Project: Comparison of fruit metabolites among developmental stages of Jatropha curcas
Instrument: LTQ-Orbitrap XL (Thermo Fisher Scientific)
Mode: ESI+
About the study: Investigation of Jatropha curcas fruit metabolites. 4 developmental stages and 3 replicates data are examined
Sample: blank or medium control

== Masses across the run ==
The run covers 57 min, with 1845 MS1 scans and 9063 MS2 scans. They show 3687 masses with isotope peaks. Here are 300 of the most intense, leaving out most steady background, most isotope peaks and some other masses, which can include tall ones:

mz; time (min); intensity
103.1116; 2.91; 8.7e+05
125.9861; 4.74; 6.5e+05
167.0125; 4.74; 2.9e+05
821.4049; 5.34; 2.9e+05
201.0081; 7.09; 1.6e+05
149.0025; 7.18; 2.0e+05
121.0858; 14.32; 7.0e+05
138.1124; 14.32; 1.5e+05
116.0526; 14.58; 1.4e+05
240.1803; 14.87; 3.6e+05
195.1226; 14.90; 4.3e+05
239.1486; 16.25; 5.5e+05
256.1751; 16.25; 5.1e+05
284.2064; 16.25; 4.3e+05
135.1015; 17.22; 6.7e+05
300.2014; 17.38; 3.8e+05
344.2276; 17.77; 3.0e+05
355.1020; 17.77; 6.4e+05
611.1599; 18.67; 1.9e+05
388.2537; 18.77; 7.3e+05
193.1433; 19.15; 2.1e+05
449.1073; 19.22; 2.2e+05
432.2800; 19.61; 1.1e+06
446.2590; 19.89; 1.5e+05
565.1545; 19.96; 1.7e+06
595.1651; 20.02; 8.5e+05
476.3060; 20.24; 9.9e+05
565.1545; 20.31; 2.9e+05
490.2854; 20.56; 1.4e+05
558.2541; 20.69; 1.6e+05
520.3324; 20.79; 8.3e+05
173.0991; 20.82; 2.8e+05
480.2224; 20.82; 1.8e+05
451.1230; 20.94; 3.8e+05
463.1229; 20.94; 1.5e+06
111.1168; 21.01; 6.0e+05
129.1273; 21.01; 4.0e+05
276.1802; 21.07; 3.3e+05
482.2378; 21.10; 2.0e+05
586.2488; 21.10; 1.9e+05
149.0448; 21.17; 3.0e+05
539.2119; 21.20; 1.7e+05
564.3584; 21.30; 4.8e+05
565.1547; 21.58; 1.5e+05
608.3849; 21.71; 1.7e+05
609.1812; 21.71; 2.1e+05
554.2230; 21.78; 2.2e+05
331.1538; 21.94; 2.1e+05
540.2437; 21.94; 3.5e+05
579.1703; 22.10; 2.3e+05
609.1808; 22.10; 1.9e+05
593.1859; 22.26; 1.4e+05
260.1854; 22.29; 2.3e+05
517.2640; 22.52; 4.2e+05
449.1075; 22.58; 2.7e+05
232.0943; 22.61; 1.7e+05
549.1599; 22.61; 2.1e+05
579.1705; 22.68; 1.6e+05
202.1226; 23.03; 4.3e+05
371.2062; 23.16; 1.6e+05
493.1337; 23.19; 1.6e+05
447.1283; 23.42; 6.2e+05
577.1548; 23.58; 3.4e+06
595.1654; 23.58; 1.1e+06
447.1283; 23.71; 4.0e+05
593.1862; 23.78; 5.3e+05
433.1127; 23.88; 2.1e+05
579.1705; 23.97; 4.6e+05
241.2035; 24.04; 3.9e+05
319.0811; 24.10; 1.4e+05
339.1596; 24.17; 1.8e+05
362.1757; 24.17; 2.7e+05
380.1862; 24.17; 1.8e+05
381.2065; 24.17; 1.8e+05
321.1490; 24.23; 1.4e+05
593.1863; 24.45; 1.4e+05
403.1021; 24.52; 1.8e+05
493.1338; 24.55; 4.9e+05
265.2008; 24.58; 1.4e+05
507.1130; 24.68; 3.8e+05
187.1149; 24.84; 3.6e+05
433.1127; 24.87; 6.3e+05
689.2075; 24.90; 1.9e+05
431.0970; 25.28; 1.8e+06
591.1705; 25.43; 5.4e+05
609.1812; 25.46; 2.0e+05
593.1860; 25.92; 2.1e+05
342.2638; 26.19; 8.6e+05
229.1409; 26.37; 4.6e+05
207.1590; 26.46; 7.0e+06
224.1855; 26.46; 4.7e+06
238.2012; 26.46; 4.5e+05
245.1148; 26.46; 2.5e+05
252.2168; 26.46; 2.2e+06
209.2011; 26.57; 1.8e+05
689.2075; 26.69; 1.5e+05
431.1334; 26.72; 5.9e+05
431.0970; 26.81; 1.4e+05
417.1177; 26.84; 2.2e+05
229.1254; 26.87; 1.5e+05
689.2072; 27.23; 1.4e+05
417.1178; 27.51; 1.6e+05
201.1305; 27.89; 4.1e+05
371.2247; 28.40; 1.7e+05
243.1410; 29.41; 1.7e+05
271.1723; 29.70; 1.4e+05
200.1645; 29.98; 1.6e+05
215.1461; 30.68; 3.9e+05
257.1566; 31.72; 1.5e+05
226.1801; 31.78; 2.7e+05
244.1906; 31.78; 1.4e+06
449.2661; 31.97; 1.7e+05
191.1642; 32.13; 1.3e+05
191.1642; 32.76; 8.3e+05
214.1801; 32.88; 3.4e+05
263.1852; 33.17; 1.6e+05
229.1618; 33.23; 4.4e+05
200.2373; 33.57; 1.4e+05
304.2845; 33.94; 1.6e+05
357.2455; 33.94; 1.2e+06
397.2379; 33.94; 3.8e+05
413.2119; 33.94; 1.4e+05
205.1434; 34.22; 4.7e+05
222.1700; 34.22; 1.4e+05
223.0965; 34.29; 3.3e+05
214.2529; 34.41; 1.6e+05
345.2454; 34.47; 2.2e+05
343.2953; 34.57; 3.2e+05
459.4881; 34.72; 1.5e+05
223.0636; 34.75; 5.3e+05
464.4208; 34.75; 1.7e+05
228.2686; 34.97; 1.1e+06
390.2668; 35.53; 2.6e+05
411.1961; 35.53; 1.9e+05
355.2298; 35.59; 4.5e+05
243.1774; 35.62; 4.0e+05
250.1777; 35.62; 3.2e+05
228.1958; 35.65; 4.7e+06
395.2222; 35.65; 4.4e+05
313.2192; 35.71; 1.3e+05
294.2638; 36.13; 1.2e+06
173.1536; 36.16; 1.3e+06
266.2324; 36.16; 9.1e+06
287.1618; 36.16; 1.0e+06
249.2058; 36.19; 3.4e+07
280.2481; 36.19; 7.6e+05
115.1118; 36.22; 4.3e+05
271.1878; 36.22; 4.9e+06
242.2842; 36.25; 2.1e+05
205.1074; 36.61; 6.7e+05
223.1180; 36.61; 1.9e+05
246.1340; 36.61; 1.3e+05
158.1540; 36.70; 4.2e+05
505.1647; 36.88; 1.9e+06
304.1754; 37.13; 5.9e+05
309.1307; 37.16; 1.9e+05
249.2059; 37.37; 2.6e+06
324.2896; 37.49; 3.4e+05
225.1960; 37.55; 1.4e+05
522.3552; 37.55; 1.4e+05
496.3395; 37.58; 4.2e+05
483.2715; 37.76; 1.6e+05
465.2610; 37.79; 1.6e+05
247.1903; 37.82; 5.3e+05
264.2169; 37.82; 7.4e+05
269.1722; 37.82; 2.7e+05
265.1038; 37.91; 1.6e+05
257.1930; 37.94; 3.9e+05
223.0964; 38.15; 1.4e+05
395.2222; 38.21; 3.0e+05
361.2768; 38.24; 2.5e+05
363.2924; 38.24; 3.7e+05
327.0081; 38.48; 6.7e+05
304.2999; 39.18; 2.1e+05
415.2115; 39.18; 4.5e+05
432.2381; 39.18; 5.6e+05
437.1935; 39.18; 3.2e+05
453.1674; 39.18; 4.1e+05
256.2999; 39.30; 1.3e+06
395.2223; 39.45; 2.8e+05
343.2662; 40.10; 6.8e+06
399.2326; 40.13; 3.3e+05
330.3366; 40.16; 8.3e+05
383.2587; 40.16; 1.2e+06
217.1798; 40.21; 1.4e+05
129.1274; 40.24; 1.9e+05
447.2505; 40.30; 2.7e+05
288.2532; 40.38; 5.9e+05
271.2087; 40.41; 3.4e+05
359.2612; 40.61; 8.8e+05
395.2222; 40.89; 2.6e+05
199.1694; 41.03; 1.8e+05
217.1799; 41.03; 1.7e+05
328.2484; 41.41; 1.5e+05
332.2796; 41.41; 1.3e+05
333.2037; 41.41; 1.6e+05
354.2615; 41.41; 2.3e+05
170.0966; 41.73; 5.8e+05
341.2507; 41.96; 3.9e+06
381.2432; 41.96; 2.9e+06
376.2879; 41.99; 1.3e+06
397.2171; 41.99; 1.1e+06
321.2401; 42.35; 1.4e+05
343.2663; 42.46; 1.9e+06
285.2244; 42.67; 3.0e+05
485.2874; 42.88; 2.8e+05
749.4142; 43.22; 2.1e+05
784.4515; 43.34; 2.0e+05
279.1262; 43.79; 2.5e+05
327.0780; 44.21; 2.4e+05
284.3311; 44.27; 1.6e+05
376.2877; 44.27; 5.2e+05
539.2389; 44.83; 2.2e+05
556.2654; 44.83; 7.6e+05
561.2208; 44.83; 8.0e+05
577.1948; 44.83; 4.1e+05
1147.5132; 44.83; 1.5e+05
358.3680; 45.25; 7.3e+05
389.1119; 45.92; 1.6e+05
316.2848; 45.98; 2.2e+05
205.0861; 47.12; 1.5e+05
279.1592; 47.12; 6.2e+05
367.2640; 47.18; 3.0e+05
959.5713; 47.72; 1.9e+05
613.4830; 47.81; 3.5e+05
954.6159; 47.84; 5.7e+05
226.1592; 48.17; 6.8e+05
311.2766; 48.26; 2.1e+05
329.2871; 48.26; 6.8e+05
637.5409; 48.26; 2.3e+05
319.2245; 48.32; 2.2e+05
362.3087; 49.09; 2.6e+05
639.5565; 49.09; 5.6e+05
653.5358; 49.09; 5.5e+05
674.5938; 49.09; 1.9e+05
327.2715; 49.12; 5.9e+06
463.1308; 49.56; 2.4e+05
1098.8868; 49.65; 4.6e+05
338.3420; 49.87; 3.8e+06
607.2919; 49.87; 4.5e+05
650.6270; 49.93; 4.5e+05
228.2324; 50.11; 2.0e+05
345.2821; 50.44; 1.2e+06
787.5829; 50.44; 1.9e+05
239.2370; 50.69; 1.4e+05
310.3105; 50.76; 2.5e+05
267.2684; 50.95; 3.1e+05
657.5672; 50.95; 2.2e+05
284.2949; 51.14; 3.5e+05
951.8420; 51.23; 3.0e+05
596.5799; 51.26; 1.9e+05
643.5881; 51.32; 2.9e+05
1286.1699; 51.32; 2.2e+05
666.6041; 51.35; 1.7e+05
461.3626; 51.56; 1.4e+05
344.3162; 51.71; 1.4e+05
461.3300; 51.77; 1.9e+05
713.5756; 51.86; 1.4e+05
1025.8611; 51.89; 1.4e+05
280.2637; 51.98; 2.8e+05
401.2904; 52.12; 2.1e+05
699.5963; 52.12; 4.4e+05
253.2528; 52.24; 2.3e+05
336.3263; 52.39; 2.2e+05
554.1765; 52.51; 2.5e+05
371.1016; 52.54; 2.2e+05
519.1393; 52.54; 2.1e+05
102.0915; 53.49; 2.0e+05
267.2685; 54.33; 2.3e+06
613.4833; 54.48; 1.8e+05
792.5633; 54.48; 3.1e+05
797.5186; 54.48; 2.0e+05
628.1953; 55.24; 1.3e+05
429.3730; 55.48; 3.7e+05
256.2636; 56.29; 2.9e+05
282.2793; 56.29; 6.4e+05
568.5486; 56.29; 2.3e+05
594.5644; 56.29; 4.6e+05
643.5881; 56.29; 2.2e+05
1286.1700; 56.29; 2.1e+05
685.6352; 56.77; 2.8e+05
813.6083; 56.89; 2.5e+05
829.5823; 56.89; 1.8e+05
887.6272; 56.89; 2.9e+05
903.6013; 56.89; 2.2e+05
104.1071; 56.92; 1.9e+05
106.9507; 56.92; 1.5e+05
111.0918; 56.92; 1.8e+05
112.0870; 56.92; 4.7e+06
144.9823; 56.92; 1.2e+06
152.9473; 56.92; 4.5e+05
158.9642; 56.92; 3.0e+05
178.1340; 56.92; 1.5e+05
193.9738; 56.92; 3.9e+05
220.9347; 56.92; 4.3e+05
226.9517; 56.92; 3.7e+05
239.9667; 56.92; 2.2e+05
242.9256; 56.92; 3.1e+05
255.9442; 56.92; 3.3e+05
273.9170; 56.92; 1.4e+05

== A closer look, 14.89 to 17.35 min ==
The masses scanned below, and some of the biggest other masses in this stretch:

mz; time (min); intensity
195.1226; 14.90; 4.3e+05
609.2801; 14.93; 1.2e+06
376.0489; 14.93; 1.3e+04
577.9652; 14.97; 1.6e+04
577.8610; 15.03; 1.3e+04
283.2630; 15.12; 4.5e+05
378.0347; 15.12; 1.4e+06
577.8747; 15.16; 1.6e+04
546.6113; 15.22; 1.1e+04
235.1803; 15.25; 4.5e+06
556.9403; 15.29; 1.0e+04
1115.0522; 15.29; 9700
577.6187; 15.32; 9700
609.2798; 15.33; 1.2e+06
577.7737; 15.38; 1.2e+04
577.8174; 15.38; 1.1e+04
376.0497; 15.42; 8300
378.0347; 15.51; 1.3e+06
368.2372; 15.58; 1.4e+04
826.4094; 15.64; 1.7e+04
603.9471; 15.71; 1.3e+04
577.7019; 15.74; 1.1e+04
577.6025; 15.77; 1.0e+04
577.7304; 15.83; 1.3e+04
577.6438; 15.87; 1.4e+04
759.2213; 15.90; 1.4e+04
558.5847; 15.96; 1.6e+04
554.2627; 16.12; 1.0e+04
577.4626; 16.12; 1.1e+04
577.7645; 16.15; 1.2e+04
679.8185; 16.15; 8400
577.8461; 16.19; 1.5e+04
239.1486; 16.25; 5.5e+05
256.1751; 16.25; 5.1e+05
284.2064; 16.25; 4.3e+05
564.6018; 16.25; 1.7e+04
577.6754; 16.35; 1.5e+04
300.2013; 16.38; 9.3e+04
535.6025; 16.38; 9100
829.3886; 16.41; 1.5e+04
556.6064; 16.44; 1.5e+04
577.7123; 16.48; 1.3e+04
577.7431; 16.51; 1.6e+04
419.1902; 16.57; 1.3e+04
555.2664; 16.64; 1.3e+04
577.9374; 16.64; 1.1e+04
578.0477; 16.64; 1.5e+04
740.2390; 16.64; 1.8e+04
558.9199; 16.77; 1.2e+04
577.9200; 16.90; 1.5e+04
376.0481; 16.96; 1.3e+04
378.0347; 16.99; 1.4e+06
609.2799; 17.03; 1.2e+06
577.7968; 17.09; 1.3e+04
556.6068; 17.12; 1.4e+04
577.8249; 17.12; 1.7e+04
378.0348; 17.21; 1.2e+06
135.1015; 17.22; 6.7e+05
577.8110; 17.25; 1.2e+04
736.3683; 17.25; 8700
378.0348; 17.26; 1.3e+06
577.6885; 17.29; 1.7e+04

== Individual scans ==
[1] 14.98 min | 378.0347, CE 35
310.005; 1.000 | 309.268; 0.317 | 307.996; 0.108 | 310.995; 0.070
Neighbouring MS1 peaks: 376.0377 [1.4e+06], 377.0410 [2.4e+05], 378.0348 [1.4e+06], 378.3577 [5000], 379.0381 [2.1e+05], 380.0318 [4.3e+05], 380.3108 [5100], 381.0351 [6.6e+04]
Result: Likely inorganic or metal-containing ion. A better scan would help confirm this. Confidence 0.78.

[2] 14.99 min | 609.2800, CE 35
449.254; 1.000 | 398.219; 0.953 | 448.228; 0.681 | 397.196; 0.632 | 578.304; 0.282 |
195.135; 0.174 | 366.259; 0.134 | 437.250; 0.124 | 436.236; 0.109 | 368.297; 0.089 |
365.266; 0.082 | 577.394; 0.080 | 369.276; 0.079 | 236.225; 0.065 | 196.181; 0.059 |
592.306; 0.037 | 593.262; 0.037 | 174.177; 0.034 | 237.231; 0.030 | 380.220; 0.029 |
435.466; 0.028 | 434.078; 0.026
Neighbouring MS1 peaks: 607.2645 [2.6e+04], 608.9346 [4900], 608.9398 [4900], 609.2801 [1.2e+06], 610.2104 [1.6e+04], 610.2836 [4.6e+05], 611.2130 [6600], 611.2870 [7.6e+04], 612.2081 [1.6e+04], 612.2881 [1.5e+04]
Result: Tentatively Reserpine, COC(=O)C1C2CC3c4[nH]c5cc(OC)ccc5c4CCN3CC2CC(OC(=O)c2cc(OC)c(OC)c(OC)c2)C1OC (C33H40N2O9, [M+H]+). A better scan would help confirm this. Confidence 0.58.
Candidates for C33H40N2O9 [M+H]+, with the chance of each:
  Reserpine, COC(=O)C1C2CC3c4[nH]c5cc(OC)ccc5c4CCN3CC2CC(OC(=O)c2cc(OC)c(OC)c(OC)c2)C1OC: 0.58
  Methoserpidine, COC(=O)C1C2CC3c4[nH]c5ccc(OC)cc5c4CCN3CC2CC(OC(=O)c2cc(OC)c(OC)c(OC)c2)C1OC: 0.06
  not listed: 0.36

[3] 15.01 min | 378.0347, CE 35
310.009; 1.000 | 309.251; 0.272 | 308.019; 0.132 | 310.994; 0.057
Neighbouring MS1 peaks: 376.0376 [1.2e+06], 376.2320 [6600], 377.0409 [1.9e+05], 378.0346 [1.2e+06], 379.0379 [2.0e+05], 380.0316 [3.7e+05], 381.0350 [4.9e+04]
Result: Likely inorganic or metal-containing ion. A better scan would help confirm this. Confidence 0.78.

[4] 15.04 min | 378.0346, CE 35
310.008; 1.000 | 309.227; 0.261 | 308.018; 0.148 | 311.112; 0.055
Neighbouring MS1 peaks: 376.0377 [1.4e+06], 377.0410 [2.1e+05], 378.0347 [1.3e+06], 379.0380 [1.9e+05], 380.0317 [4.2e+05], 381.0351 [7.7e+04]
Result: Likely inorganic or metal-containing ion. A better scan would help confirm this. Confidence 0.78.

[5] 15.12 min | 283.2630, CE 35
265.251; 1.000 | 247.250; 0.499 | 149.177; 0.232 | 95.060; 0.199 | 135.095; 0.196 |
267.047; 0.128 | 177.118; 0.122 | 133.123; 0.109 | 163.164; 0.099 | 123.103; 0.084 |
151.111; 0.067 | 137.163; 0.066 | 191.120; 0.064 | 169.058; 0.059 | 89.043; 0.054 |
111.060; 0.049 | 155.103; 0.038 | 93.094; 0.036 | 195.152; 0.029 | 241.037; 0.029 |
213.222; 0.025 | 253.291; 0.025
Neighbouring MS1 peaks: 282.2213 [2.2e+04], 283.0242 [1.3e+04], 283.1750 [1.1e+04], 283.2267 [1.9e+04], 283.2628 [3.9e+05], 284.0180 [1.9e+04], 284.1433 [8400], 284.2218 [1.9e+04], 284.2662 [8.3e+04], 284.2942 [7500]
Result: Tentative composition C18H35O2+. The call may need more than this one scan. Some main peaks are unassigned, so the spectrum may be mixed.

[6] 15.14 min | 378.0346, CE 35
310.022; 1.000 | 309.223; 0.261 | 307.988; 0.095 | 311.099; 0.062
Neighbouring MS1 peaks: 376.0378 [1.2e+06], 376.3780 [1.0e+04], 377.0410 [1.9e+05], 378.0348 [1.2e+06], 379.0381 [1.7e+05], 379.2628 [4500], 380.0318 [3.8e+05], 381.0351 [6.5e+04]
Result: Likely inorganic or metal-containing ion. A better scan would help confirm this. Confidence 0.78.

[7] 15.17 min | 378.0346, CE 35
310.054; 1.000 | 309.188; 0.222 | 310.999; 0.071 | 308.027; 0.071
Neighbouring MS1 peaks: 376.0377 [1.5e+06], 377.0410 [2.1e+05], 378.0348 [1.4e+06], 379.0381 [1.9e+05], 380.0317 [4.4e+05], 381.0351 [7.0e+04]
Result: Likely inorganic or metal-containing ion. A better scan would help confirm this. Confidence 0.78.

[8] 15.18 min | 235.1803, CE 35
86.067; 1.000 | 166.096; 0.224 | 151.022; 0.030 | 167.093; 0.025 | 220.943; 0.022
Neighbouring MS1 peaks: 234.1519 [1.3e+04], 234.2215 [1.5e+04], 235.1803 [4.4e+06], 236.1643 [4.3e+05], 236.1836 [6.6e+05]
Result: Tentative composition C14H23N2O+. Some main peaks are unassigned, so the spectrum may be mixed.

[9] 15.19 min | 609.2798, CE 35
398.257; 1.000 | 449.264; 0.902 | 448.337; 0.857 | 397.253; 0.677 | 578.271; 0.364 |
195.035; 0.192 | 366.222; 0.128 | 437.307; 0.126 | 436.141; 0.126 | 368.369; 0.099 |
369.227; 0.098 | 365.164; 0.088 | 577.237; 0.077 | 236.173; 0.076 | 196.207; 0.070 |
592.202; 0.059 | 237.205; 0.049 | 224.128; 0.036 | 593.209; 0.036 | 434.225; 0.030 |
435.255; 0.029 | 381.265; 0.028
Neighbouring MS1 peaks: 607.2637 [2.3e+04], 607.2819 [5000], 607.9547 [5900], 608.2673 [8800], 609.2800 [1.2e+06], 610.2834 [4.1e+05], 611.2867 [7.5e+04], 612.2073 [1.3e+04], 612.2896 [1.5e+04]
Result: Tentative composition C33H41N2O9+. A better scan would help confirm this.

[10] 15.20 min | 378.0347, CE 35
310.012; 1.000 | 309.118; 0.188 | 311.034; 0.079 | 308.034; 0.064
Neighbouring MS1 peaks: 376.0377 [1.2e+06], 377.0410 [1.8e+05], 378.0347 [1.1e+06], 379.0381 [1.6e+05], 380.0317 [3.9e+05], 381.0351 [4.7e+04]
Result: Likely inorganic or metal-containing ion. A better scan would help confirm this. Confidence 0.78.

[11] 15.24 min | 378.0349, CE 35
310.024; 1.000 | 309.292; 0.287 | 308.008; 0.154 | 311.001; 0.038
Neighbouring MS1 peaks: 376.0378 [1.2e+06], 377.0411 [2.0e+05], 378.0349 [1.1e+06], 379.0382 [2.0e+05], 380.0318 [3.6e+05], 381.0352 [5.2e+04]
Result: Likely inorganic or metal-containing ion. A better scan would help confirm this. Confidence 0.78.

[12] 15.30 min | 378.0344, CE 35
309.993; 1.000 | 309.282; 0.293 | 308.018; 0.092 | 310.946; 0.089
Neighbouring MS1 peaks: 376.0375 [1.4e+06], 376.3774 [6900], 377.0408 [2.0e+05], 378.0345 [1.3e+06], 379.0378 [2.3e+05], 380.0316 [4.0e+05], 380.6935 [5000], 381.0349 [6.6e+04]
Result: Likely inorganic or metal-containing ion. A better scan would help confirm this. Confidence 0.78.

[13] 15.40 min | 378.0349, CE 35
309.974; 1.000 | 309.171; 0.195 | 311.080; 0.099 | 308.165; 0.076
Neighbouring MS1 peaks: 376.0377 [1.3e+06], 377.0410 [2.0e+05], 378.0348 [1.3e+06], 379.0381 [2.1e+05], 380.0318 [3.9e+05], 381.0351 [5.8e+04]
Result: Likely inorganic or metal-containing ion. A better scan would help confirm this. Confidence 0.78.

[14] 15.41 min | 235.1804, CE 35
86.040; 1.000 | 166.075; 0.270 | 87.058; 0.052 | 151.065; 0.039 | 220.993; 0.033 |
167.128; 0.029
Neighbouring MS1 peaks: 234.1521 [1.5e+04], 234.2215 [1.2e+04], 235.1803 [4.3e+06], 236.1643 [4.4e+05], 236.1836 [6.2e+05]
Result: Tentative composition C14H23N2O+. Some main peaks are unassigned, so the spectrum may be mixed.

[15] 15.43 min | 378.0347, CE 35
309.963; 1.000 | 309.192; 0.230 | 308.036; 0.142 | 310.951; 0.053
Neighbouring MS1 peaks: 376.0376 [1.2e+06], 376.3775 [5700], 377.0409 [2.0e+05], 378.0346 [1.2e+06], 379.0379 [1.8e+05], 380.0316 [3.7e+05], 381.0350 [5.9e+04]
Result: Likely inorganic or metal-containing ion. A better scan would help confirm this. Confidence 0.78.

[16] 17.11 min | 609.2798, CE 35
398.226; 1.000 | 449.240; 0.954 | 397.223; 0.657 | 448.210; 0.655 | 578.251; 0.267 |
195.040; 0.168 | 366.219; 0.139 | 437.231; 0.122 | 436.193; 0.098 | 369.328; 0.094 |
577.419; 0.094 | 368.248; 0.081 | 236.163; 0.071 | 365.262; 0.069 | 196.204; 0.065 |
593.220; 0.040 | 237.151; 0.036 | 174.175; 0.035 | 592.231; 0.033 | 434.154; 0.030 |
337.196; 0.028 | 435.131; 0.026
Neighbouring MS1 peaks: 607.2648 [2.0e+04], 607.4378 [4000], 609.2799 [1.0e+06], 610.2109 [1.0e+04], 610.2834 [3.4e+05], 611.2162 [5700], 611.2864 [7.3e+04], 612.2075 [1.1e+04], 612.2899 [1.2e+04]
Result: Tentative composition C33H41N2O9+. A better scan would help confirm this. Confidence 0.88.

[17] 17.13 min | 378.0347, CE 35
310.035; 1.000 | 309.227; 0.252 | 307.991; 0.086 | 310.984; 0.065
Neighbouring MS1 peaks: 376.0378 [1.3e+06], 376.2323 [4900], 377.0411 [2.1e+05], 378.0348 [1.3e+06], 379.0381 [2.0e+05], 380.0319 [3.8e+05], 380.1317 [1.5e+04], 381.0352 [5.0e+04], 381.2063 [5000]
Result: Likely inorganic or metal-containing ion. A better scan would help confirm this. Confidence 0.78.

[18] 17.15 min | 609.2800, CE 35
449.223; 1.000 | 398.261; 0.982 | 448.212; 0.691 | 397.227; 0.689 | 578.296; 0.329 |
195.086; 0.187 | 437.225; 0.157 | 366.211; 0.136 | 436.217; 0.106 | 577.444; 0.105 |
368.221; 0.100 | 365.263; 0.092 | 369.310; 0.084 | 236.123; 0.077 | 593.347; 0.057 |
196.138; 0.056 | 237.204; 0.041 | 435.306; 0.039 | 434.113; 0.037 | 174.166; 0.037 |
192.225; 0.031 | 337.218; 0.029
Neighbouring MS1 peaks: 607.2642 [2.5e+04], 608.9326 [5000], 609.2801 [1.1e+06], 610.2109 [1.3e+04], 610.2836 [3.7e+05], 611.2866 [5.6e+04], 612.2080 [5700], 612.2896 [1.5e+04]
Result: Tentatively Reserpine, COC(=O)C1C2CC3c4[nH]c5cc(OC)ccc5c4CCN3CC2CC(OC(=O)c2cc(OC)c(OC)c(OC)c2)C1OC (C33H40N2O9, [M+H]+). A better scan would help confirm this. Confidence 0.58.
Candidates for C33H40N2O9 [M+H]+, with the chance of each:
  Reserpine, COC(=O)C1C2CC3c4[nH]c5cc(OC)ccc5c4CCN3CC2CC(OC(=O)c2cc(OC)c(OC)c(OC)c2)C1OC: 0.58
  Methoserpidine, COC(=O)C1C2CC3c4[nH]c5ccc(OC)cc5c4CCN3CC2CC(OC(=O)c2cc(OC)c(OC)c(OC)c2)C1OC: 0.14
  not listed: 0.28

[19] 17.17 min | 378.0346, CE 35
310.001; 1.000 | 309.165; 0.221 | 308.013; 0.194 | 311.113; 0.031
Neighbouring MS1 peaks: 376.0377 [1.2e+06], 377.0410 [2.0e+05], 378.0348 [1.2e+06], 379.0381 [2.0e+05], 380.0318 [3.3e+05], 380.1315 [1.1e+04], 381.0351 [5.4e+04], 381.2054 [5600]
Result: Likely inorganic or metal-containing ion. A better scan would help confirm this. Confidence 0.78.

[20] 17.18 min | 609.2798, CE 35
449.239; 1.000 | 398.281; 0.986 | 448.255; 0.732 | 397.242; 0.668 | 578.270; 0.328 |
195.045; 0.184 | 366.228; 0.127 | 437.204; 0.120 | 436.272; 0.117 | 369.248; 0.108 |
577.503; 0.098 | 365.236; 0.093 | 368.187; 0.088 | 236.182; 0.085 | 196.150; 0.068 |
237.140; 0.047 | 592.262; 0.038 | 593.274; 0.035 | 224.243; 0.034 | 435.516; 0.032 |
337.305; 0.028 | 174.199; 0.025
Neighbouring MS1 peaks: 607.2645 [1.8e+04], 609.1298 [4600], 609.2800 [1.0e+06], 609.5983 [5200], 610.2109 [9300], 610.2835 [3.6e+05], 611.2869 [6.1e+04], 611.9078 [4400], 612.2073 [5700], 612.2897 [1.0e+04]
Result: Tentative composition C33H41N2O9+. A better scan would help confirm this.

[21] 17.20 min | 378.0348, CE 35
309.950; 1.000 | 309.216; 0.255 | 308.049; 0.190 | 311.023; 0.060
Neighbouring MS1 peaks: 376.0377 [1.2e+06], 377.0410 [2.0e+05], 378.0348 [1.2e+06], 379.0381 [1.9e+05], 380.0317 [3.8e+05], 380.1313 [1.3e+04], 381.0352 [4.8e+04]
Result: Likely inorganic or metal-containing ion. A better scan would help confirm this. Confidence 0.78.

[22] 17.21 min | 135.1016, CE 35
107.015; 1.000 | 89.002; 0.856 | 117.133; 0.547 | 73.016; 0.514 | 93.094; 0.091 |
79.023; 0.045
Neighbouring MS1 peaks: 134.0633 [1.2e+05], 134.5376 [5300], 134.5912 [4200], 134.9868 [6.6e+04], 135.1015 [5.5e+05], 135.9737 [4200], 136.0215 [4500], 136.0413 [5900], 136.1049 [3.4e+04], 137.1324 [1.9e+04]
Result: Tentative composition C6H15O3+. Some main peaks are unassigned, so the spectrum may be mixed.

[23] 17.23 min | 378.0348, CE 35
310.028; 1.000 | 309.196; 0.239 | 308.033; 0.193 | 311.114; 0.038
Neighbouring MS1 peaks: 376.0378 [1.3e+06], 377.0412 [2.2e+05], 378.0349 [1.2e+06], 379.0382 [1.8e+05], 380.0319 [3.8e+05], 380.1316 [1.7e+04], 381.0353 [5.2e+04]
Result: Likely inorganic or metal-containing ion. A better scan would help confirm this. Confidence 0.78.

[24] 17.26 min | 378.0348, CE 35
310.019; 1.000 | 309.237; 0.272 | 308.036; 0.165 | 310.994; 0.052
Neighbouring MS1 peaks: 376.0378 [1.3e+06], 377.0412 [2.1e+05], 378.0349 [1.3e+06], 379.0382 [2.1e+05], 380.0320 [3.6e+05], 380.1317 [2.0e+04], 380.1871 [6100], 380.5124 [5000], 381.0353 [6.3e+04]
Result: Likely inorganic or metal-containing ion. A better scan would help confirm this. Confidence 0.78.

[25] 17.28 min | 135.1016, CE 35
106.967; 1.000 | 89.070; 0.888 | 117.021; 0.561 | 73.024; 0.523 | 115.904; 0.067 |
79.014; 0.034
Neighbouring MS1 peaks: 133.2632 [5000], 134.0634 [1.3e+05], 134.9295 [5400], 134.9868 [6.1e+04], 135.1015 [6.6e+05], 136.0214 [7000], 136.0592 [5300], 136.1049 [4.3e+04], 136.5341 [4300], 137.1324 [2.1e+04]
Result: Tentative composition C6H15O3+. Some main peaks are unassigned, so the spectrum may be mixed.

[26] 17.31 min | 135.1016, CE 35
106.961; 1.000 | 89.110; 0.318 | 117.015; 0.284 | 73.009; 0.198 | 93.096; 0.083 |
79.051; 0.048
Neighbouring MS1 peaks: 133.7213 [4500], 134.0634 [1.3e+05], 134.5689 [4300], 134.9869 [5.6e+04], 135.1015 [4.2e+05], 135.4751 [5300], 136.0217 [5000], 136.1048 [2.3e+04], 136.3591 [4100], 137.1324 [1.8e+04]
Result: Tentative composition C6H15O3+. Some main peaks are unassigned, so the spectrum may be mixed.

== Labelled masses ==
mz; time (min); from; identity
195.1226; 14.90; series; probably an ethoxylated polymer, one of a series with steps of C2H4O
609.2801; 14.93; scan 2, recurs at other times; tentatively Reserpine, C33H40N2O9 [M+H]+, often an added standard (perhaps background, or a peak's tail)
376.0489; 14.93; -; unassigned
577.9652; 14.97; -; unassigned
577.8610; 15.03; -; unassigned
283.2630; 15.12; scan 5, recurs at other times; tentatively C18H35O2+ (the spectrum may be mixed) (perhaps background, or a peak's tail)
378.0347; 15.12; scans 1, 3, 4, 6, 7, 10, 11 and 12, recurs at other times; probably an inorganic or metal-containing ion (perhaps background, or a peak's tail)
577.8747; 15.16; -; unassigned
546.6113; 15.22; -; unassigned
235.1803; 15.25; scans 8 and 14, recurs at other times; tentatively C14H23N2O+ (the spectrum may be mixed) (perhaps background, or a peak's tail)
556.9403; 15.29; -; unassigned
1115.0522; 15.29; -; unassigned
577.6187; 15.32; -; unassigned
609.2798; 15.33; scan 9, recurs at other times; tentatively C33H41N2O9+ (perhaps background, or a peak's tail)
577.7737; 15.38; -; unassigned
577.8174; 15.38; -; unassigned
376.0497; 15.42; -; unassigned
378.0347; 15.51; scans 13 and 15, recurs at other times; probably an inorganic or metal-containing ion (perhaps background, or a peak's tail)
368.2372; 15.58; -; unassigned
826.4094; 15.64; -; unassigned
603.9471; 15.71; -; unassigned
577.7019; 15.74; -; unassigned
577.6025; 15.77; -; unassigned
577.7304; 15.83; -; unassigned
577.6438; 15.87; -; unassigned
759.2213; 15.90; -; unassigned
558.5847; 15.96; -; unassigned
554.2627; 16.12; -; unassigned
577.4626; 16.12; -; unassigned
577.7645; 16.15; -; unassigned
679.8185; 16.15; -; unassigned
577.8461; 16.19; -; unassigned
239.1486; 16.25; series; probably an ethoxylated polymer, one of a series with steps of C2H4O
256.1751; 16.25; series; probably an ethoxylated polymer, one of a series with steps of C2H4O
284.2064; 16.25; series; probably an ethoxylated polymer, one of a series with steps of C2H4O
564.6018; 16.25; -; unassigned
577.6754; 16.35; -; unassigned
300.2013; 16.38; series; probably an ethoxylated polymer, one of a series with steps of C2H4O
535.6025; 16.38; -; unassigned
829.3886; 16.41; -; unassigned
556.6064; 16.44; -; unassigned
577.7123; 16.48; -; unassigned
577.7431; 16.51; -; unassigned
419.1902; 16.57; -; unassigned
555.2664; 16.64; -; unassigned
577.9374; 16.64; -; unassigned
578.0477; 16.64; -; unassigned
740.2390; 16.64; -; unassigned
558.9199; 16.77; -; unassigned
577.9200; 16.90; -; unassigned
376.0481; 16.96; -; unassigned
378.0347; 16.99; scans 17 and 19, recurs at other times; probably an inorganic or metal-containing ion (perhaps background, or a peak's tail)
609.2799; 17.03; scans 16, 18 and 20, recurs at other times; tentatively Reserpine, C33H40N2O9 [M+H]+, often an added standard (perhaps background, or a peak's tail)
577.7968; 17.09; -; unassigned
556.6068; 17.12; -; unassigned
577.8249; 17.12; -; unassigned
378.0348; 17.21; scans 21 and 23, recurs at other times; probably an inorganic or metal-containing ion (perhaps background, or a peak's tail)
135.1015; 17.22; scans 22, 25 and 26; tentatively C6H15O3+ (the spectrum may be mixed)
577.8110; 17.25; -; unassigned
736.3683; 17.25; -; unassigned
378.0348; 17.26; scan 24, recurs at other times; probably an inorganic or metal-containing ion (perhaps background, or a peak's tail)
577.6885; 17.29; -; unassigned